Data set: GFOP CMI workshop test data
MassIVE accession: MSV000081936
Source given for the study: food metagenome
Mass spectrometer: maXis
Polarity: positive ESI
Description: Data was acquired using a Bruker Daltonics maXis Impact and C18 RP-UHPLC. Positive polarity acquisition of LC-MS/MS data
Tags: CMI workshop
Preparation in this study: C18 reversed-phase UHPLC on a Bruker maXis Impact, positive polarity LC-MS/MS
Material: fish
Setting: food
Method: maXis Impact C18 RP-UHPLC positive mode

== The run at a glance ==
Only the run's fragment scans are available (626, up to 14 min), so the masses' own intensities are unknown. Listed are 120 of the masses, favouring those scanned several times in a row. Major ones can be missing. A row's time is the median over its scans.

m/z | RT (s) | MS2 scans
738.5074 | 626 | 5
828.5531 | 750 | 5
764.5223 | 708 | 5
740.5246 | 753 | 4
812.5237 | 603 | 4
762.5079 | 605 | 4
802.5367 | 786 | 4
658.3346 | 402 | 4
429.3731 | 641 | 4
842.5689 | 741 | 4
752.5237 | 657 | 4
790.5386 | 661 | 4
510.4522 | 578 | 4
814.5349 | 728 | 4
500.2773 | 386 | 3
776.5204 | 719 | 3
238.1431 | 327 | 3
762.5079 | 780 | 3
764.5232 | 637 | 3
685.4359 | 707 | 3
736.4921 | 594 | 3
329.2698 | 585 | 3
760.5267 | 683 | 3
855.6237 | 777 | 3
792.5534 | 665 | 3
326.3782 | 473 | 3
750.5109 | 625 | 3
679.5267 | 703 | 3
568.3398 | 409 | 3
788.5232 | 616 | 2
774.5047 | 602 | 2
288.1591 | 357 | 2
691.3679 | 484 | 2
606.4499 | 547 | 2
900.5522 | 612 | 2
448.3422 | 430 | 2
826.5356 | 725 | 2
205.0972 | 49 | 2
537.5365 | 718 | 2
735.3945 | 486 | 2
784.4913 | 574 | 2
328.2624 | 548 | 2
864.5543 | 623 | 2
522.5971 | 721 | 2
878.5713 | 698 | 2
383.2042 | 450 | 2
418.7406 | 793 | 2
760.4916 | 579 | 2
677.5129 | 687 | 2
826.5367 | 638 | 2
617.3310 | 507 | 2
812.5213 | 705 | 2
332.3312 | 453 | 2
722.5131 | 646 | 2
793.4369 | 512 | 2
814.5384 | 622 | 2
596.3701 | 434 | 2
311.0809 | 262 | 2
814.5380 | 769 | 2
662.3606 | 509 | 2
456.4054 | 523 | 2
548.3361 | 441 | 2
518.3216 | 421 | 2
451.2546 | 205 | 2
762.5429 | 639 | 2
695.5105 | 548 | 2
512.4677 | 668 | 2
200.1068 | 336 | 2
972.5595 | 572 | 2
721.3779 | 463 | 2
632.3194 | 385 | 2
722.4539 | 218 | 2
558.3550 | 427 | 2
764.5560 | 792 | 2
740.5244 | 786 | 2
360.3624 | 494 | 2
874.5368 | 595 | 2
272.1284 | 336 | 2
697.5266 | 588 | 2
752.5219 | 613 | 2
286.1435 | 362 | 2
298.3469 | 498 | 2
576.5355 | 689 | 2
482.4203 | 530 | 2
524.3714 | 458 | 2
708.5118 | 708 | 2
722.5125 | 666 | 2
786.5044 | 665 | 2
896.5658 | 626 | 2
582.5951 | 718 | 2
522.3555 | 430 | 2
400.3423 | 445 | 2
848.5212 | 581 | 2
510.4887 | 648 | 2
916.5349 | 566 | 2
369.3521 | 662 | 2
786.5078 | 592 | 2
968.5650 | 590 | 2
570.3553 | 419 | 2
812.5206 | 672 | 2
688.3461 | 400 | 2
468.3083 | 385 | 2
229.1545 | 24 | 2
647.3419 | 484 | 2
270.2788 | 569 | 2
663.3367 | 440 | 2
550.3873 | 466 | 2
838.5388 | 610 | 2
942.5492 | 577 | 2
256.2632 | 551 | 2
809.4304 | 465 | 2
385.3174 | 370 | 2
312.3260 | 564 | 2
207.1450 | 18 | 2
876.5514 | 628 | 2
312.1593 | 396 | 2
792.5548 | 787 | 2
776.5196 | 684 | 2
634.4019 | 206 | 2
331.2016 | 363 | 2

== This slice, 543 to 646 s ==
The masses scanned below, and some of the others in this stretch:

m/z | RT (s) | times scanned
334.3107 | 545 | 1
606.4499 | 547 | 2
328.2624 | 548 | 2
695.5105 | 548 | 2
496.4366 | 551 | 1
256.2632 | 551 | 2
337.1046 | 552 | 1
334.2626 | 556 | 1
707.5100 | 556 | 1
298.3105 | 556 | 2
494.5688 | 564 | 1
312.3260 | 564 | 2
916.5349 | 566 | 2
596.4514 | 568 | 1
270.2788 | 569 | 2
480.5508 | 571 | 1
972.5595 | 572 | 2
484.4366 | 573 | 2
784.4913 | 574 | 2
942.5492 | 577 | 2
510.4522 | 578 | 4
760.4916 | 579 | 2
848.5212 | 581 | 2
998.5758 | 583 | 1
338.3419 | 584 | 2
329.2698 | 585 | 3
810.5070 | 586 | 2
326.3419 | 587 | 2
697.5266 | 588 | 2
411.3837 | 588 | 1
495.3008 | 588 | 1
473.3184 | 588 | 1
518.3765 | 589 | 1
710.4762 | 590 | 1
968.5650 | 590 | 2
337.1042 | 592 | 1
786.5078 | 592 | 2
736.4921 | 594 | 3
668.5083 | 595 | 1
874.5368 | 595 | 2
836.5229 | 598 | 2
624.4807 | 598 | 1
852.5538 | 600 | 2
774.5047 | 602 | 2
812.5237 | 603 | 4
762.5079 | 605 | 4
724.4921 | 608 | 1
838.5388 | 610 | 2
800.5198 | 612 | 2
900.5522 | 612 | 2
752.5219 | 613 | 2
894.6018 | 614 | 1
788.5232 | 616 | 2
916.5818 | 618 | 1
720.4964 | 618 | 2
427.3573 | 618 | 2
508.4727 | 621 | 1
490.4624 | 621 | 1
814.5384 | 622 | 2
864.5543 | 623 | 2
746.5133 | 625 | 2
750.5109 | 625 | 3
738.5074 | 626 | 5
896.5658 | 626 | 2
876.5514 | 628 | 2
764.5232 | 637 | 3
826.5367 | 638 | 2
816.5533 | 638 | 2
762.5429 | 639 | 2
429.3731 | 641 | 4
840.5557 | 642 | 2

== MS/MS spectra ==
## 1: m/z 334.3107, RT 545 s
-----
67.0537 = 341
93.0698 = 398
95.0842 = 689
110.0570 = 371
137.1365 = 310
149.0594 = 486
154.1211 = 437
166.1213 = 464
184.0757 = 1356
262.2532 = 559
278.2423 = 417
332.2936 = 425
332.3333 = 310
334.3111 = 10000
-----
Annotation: By mass alone: 93.0698 C7H9+, 67.0537 C5H7+. Formula: undetermined. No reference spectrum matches.

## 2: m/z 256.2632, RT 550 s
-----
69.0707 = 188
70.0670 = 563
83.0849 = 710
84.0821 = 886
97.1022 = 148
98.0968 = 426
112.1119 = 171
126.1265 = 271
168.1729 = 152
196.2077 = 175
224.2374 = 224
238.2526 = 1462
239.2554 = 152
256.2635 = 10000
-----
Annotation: The ion is C16H34NO+. This scan alone may not settle the call.
Assigned peaks:
- 256.2635 precursor
- 238.2526 C16H32N+ (H2O lost)
- 224.2374 C15H30N+ (CH4O lost)
- 112.1119 C7H14N+
- 98.0968 C6H12N+
- 97.1022 C7H13+
- 83.0849 C6H11+
- 69.0707 C5H9+

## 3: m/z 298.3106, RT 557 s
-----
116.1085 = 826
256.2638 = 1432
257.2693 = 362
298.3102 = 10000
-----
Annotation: C19H40NO+; most likely C19H39NO as [M+H]+. No structure assigned. This scan alone may not settle the call.
Assigned peaks:
- 298.3102 precursor
- 256.2638 C16H34NO+ (C3H6 lost)

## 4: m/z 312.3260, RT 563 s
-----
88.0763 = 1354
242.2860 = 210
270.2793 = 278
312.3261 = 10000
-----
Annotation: C20H42NO+; most likely C20H41NO as [M+H]+. No structure assigned.
Structure candidates for C20H41NO [M+H]+, most likely first:
- 4-hexadecylmorpholine, CCCCCCCCCCCCCCCCN1CCOCC1, p=0.07
- N-hexadecylbutanamide, CCCCCCCCCCCCCCCCNC(=O)CCC, p=0.06
- N-hexadecyl-2-methylpropanamide, CCCCCCCCCCCCCCCCNC(=O)C(C)C, p=0.03
- none of these, p=0.84
Assigned peaks:
- 312.3261 precursor
- 270.2793 C17H36NO+ (C3H6 lost)
- 88.0763 C4H10NO+

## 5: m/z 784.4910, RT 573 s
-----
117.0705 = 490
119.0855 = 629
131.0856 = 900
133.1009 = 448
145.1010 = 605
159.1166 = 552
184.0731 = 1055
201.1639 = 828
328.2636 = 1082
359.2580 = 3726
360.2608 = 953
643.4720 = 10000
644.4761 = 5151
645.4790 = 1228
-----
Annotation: The ion is C45H71NO8P+.
Assigned peaks:
- 643.4720 C43H63O4+
- 359.2580 C23H35O3+
- 328.2636 C22H34NO+
- 201.1639 C15H21+
- 159.1166 C12H15+
- 145.1010 C11H13+
- 133.1009 C10H13+
- 131.0856 C10H11+
- 119.0855 C9H11+
- 117.0705 C9H9+

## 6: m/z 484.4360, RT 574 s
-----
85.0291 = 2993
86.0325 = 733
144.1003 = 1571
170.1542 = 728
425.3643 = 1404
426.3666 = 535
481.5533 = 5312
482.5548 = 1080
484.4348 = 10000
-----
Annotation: The ion is C29H58NO4+.

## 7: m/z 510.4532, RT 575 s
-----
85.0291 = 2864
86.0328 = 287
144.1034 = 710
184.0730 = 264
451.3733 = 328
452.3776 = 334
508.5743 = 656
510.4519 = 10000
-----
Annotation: Tentatively the lipid CAR 24:1 (C31H60NO4, [M]+). This scan alone may not settle the call.
Assigned peaks:
- 510.4519 precursor
- 85.0291 C4H5O2+

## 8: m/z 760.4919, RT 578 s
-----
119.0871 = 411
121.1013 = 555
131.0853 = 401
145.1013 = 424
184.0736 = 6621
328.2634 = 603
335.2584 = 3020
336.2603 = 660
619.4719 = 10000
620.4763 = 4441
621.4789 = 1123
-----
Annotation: The ion is C43H71NO8P+.
Assigned peaks:
- 619.4719 C41H63O4+
- 335.2584 C21H35O3+
- 328.2634 C22H34NO+
- 145.1013 C11H13+
- 131.0853 C10H11+
- 121.1013 C9H13+

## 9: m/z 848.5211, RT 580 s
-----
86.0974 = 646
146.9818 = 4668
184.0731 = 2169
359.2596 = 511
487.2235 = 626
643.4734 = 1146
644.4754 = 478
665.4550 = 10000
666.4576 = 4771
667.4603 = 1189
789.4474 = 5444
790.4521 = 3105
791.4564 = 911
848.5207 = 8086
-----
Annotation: Likely the lipid PC 40:10 (C48H76NO8P, [M+Na]+).
Assigned peaks:
- 848.5207 precursor
- 789.4474 C45H67NaO8P+ (C3H9N lost)
- 643.4734 C43H63O4+
- 359.2596 C23H35O3+
- 146.9818 C2H5NaO4P+
- 86.0974 C5H12N+

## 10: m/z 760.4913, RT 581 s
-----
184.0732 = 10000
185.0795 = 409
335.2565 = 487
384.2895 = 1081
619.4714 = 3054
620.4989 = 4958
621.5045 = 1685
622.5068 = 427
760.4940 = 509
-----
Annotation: Ion formula probably C43H71NO8P+.
Assigned peaks:
- 760.4940 precursor
- 384.2895 C25H38NO2+

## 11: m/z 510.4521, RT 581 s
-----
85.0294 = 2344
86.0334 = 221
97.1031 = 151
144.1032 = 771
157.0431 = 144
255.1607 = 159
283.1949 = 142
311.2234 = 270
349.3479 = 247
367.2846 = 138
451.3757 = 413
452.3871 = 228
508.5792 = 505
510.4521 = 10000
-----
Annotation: Lipid: CAR 24:1 (C31H59NO4, [M+H]+).
Assigned peaks:
- 510.4521 precursor
- 367.2846 C22H39O4+
- 349.3479 C24H45O+
- 85.0294 C4H5O2+

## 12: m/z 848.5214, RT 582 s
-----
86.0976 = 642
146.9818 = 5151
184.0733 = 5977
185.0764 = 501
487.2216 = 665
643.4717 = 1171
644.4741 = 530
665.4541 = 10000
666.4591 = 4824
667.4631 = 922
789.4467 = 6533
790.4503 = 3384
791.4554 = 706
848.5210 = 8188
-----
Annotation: Likely the lipid PC 40:10 (C48H76NO8P, [M+Na]+).
Assigned peaks:
- 848.5210 precursor
- 789.4467 C45H67NaO8P+ (C3H9N lost)
- 487.2216 C25H37NaO6P+
- 146.9818 C2H5NaO4P+

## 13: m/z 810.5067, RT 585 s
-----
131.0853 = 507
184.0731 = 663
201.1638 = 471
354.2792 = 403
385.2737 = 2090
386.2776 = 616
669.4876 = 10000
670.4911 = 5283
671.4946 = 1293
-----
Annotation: The ion is C47H73NO8P+.
Assigned peaks:
- 669.4876 C45H65O4+
- 385.2737 C25H37O3+
- 354.2792 C24H36NO+
- 201.1638 C15H21+
- 131.0853 C10H11+

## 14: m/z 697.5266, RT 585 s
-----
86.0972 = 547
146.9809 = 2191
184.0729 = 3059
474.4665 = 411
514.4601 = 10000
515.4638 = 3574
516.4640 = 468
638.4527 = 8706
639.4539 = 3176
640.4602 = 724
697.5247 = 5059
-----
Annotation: [M+Na]+ of SM 32:1;O2, C37H75N2O6P.
Assigned peaks:
- 697.5247 precursor
- 638.4527 C34H66NNaO6P+ (C3H9N lost)
- 514.4601 C32H61NNaO2+
- 86.0972 C5H12N+

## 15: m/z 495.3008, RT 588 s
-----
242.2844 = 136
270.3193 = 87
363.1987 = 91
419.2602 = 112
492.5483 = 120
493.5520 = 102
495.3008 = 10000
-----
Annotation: The ion is C29H45NaO3P+. This ion alone may not settle the call.

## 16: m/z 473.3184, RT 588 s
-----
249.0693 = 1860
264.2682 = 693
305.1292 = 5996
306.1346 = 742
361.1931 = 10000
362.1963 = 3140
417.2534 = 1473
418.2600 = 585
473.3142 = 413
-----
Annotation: C29H46O3P+; most likely C29H45O3P as [M+H]+. No structure assigned.

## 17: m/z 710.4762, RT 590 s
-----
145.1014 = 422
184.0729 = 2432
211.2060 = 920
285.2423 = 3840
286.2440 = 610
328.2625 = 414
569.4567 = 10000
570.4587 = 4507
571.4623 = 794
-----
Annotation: The ion is C39H69NO8P+.
Assigned peaks:
- 569.4567 C37H61O4+
- 285.2423 C17H33O3+
- 211.2060 C14H27O+
- 145.1014 C11H13+

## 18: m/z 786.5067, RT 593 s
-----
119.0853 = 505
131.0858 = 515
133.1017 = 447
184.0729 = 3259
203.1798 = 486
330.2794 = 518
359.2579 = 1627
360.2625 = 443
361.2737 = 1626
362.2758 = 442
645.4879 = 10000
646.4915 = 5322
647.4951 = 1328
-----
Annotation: The ion is C45H73NO8P+. Class: Glycerophospholipids.
Assigned peaks:
- 645.4879 C43H65O4+
- 361.2737 C23H37O3+
- 359.2579 C23H35O3+
- 330.2794 C22H36NO+
- 203.1798 C15H23+
- 133.1017 C10H13+
- 131.0858 C10H11+
- 119.0853 C9H11+

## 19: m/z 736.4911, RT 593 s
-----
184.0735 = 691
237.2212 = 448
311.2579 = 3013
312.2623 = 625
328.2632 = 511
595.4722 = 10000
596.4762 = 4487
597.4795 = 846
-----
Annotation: The ion is C41H71NO8P+.
Assigned peaks:
- 595.4722 C39H63O4+
- 328.2632 C22H34NO+
- 311.2579 C19H35O3+
- 237.2212 C16H29O+

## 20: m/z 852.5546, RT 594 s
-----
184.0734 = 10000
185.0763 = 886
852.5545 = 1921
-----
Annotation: phosphatidylcholine; PC 42:11; C50H78NO8P; [M+H]+.

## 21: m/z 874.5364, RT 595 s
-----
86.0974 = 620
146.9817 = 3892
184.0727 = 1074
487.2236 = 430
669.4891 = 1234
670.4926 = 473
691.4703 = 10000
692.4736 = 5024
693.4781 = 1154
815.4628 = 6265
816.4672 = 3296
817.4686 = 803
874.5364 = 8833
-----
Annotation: Elutes with scan 20, and the two masses fit one molecule, C50H78NO8P, as [M+H]+ there and [M+Na]+ here. [M+Na]+ of PC 42:11, C50H78NO8P.
Assigned peaks:
- 874.5364 precursor
- 815.4628 C47H69NaO8P+ (C3H9N lost)
- 669.4891 C45H65O4+
- 146.9817 C2H5NaO4P+
- 86.0974 C5H12N+

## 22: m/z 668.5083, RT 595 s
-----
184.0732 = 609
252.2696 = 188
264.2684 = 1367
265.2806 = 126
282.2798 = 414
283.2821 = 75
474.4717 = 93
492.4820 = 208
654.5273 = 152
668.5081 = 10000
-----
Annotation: The fragments point to hexosylceramide: HexCer 18:1;O2/14:2, C38H69NO8, [M+H]+.
Assigned peaks:
- 668.5081 precursor
- 282.2798 C18H36NO+
- 264.2684 C18H34N+
- 252.2696 C17H34N+

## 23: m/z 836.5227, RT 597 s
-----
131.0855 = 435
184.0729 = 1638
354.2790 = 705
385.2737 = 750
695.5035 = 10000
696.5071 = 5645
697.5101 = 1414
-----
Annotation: The ion is C49H75NO8P+. Class: Glycerophospholipids.
Assigned peaks:
- 695.5035 C47H67O4+
- 385.2737 C25H37O3+
- 354.2790 C24H36NO+
- 131.0855 C10H11+

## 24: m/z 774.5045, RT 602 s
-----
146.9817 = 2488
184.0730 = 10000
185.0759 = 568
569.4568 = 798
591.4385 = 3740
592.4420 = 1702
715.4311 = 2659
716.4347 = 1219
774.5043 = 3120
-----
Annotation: The ion is C42H74NNaO8P+.
Assigned peaks:
- 774.5043 precursor
- 715.4311 C39H65NaO8P+ (C3H9N lost)
- 569.4568 C37H61O4+
- 146.9817 C2H5NaO4P+

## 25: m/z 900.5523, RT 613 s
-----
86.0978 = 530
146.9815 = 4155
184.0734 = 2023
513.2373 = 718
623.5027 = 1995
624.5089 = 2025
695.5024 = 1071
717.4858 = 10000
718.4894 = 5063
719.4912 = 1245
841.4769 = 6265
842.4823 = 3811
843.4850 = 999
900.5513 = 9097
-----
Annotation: Likely the lipid PC 44:12 (C52H80NO8P, [M+Na]+).
Assigned peaks:
- 900.5513 precursor
- 841.4769 C49H71NaO8P+ (C3H9N lost)
- 513.2373 C27H39NaO6P+
- 146.9815 C2H5NaO4P+

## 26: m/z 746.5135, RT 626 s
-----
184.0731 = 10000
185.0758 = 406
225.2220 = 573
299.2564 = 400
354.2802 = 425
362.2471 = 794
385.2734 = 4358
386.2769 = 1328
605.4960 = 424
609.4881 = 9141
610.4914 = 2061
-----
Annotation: Ion formula probably C43H73NO7P+.
Assigned peaks:
- 385.2734 C25H37O3+
- 354.2802 C24H36NO+
- 225.2220 C15H29O+

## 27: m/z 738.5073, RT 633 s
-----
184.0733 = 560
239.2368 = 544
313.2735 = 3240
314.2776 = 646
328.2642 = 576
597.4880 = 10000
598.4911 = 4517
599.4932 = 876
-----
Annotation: The ion is C41H73NO8P+.
Assigned peaks:
- 597.4880 C39H65O4+
- 328.2642 C22H34NO+
- 313.2735 C19H37O3+
- 239.2368 C16H31O+

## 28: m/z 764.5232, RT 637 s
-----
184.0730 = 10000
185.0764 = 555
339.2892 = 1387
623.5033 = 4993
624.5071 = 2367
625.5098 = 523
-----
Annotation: The ion is C43H75NO8P+.
Assigned peaks:
- 623.5033 C41H67O4+
- 339.2892 C21H39O3+

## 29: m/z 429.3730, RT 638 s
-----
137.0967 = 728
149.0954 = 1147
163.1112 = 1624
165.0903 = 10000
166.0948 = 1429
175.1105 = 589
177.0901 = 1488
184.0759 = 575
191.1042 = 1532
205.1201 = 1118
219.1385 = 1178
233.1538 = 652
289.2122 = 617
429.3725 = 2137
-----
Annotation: The ion is C29H49O2+. Class: Prenol lipids. This scan alone may not settle the call.
Assigned peaks:
- 429.3725 precursor
- 233.1538 C15H21O2+
- 219.1385 C14H19O2+
- 165.0903 C10H13O2+
- 163.1112 C11H15O+
- 149.0954 C10H13O+
- 137.0967 C9H13O+

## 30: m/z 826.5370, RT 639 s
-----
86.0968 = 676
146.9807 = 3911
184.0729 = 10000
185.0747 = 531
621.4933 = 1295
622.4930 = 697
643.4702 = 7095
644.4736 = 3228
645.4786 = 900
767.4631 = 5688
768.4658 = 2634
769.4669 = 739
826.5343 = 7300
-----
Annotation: Precursor loses C3H9N to 767.4631. By mass alone: 86.0968 C5H12N+. Formula: undetermined. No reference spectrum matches.

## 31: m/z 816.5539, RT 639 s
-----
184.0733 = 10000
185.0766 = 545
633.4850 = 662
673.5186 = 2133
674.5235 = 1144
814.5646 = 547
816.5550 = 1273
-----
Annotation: Ion formula probably C47H79NO8P+.
Assigned peaks:
- 816.5550 precursor
- 633.4850 C35H70O7P+

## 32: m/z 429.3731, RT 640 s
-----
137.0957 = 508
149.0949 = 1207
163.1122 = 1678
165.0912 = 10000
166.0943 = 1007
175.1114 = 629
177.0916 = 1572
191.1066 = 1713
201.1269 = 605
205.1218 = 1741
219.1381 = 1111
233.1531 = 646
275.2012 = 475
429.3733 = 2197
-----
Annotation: The ion is C29H49O2+.
Assigned peaks:
- 429.3733 precursor
- 275.2012 C18H27O2+
- 233.1531 C15H21O2+
- 219.1381 C14H19O2+
- 205.1218 C13H17O2+
- 201.1269 C14H17O+
- 191.1066 C12H15O2+
- 177.0916 C11H13O2+
- 175.1114 C12H15O+
- 165.0912 C10H13O2+
- 163.1122 C11H15O+
- 137.0957 C9H13O+

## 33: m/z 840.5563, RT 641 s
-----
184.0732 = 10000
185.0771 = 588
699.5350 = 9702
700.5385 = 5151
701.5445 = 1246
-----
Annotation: The ion is C49H79NO8P+.
Assigned peaks:
- 699.5350 C47H71O4+

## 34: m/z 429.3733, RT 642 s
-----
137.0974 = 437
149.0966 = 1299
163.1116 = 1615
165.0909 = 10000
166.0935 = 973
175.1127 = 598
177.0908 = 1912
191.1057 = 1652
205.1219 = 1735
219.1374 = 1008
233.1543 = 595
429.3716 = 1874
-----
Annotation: The ion is C29H49O2+. Class: Prenol lipids.
Assigned peaks:
- 429.3716 precursor
- 233.1543 C15H21O2+
- 219.1374 C14H19O2+
- 205.1219 C13H17O2+
- 177.0908 C11H13O2+
- 175.1127 C12H15O+
- 165.0909 C10H13O2+
- 163.1116 C11H15O+
- 149.0966 C10H13O+

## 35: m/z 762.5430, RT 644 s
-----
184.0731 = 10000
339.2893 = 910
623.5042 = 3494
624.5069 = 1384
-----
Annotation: [M+H]+ of PC O-36:7, C44H76NO7P (rule-based lipid annotation).
Assigned peaks:
- 623.5042 C41H67O4+
- 339.2893 C21H39O3+

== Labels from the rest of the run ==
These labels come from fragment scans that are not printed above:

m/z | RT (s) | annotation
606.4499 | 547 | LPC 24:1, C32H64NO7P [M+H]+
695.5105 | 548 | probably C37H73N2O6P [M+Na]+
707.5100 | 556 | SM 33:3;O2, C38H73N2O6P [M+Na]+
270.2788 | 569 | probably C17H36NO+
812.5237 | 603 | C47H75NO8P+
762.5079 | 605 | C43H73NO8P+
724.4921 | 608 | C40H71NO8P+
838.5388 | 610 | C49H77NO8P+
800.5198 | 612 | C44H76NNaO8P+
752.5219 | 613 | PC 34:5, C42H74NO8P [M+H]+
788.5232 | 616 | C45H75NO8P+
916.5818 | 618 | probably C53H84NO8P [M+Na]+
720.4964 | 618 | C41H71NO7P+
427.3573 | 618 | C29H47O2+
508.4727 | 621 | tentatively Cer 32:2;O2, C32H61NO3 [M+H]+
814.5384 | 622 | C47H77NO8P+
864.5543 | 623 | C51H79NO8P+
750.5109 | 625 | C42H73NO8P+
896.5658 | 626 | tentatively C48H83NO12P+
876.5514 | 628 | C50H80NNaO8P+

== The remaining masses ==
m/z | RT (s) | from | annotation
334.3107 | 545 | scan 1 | unknown
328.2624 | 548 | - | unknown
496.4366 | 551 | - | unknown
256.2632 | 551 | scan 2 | probably C16H34NO+
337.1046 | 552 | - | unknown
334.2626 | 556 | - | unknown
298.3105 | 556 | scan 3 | probably C19H39NO [M+H]+
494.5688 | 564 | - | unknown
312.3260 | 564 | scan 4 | probably C20H41NO [M+H]+
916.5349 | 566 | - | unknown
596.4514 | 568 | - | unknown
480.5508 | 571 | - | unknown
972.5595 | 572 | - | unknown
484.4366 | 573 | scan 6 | probably C29H58NO4+
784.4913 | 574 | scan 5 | C45H71NO8P+
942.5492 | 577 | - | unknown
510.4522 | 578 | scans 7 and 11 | CAR 24:1, C31H59NO4 [M+H]+
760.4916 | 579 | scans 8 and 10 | C43H71NO8P+
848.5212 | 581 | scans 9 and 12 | likely PC 40:10, C48H76NO8P [M+Na]+
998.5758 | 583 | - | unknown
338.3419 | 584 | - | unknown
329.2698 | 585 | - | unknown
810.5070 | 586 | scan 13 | C47H73NO8P+
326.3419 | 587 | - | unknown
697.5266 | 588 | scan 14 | SM 32:1;O2, C37H75N2O6P [M+Na]+
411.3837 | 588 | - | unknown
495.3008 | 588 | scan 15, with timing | probably [M+Na]+ of the molecule that gives 473.3184 (C29H45O3P)
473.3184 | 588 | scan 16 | probably C29H45O3P [M+H]+
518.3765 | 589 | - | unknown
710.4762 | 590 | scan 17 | C39H69NO8P+
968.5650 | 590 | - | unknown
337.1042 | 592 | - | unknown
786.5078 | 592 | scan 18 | C45H73NO8P+
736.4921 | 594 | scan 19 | C41H71NO8P+
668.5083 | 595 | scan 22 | HexCer 18:1;O2/14:2, C38H69NO8 [M+H]+
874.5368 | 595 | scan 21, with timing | probably [M+Na]+ of the molecule that gives 852.5538 (PC 42:11)
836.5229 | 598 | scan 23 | C49H75NO8P+
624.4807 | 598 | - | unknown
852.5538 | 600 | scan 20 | PC 42:11, C50H78NO8P [M+H]+
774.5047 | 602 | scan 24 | C42H74NNaO8P+
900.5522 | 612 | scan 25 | likely PC 44:12, C52H80NO8P [M+Na]+
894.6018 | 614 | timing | probably [M+H]+ of the molecule that gives 916.5818 (C53H84NO8P)
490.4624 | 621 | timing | probably [M+H-H2O]+ of the molecule that gives 508.4727 (tentatively Cer 32:2;O2)
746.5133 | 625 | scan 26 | tentatively C43H73NO7P+
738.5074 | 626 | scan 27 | C41H73NO8P+
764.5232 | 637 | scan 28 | C43H75NO8P+
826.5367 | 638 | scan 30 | unknown
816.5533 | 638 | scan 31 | tentatively C47H79NO8P+
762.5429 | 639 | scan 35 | PC O-36:7, C44H76NO7P [M+H]+
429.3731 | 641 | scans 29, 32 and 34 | probably C29H49O2+
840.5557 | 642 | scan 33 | C49H79NO8P+

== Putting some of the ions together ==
- At 588 s, 2 masses probably come from one molecule, C29H45O3P: 473.3184 [M+H]+ and 495.3008 [M+Na]+.
- At 600 s, 2 masses probably come from one molecule, PC 42:11 (C50H78NO8P): 852.5538 [M+H]+ and 874.5368 [M+Na]+.
- At 618 s, 2 masses probably come from one molecule, C53H84NO8P: 916.5818 [M+Na]+ and 894.6018 [M+H]+.
- At 621 s, 2 masses probably come from one molecule, tentatively Cer 32:2;O2 (C32H61NO3): 508.4727 [M+H]+ and 490.4624 [M+H-H2O]+.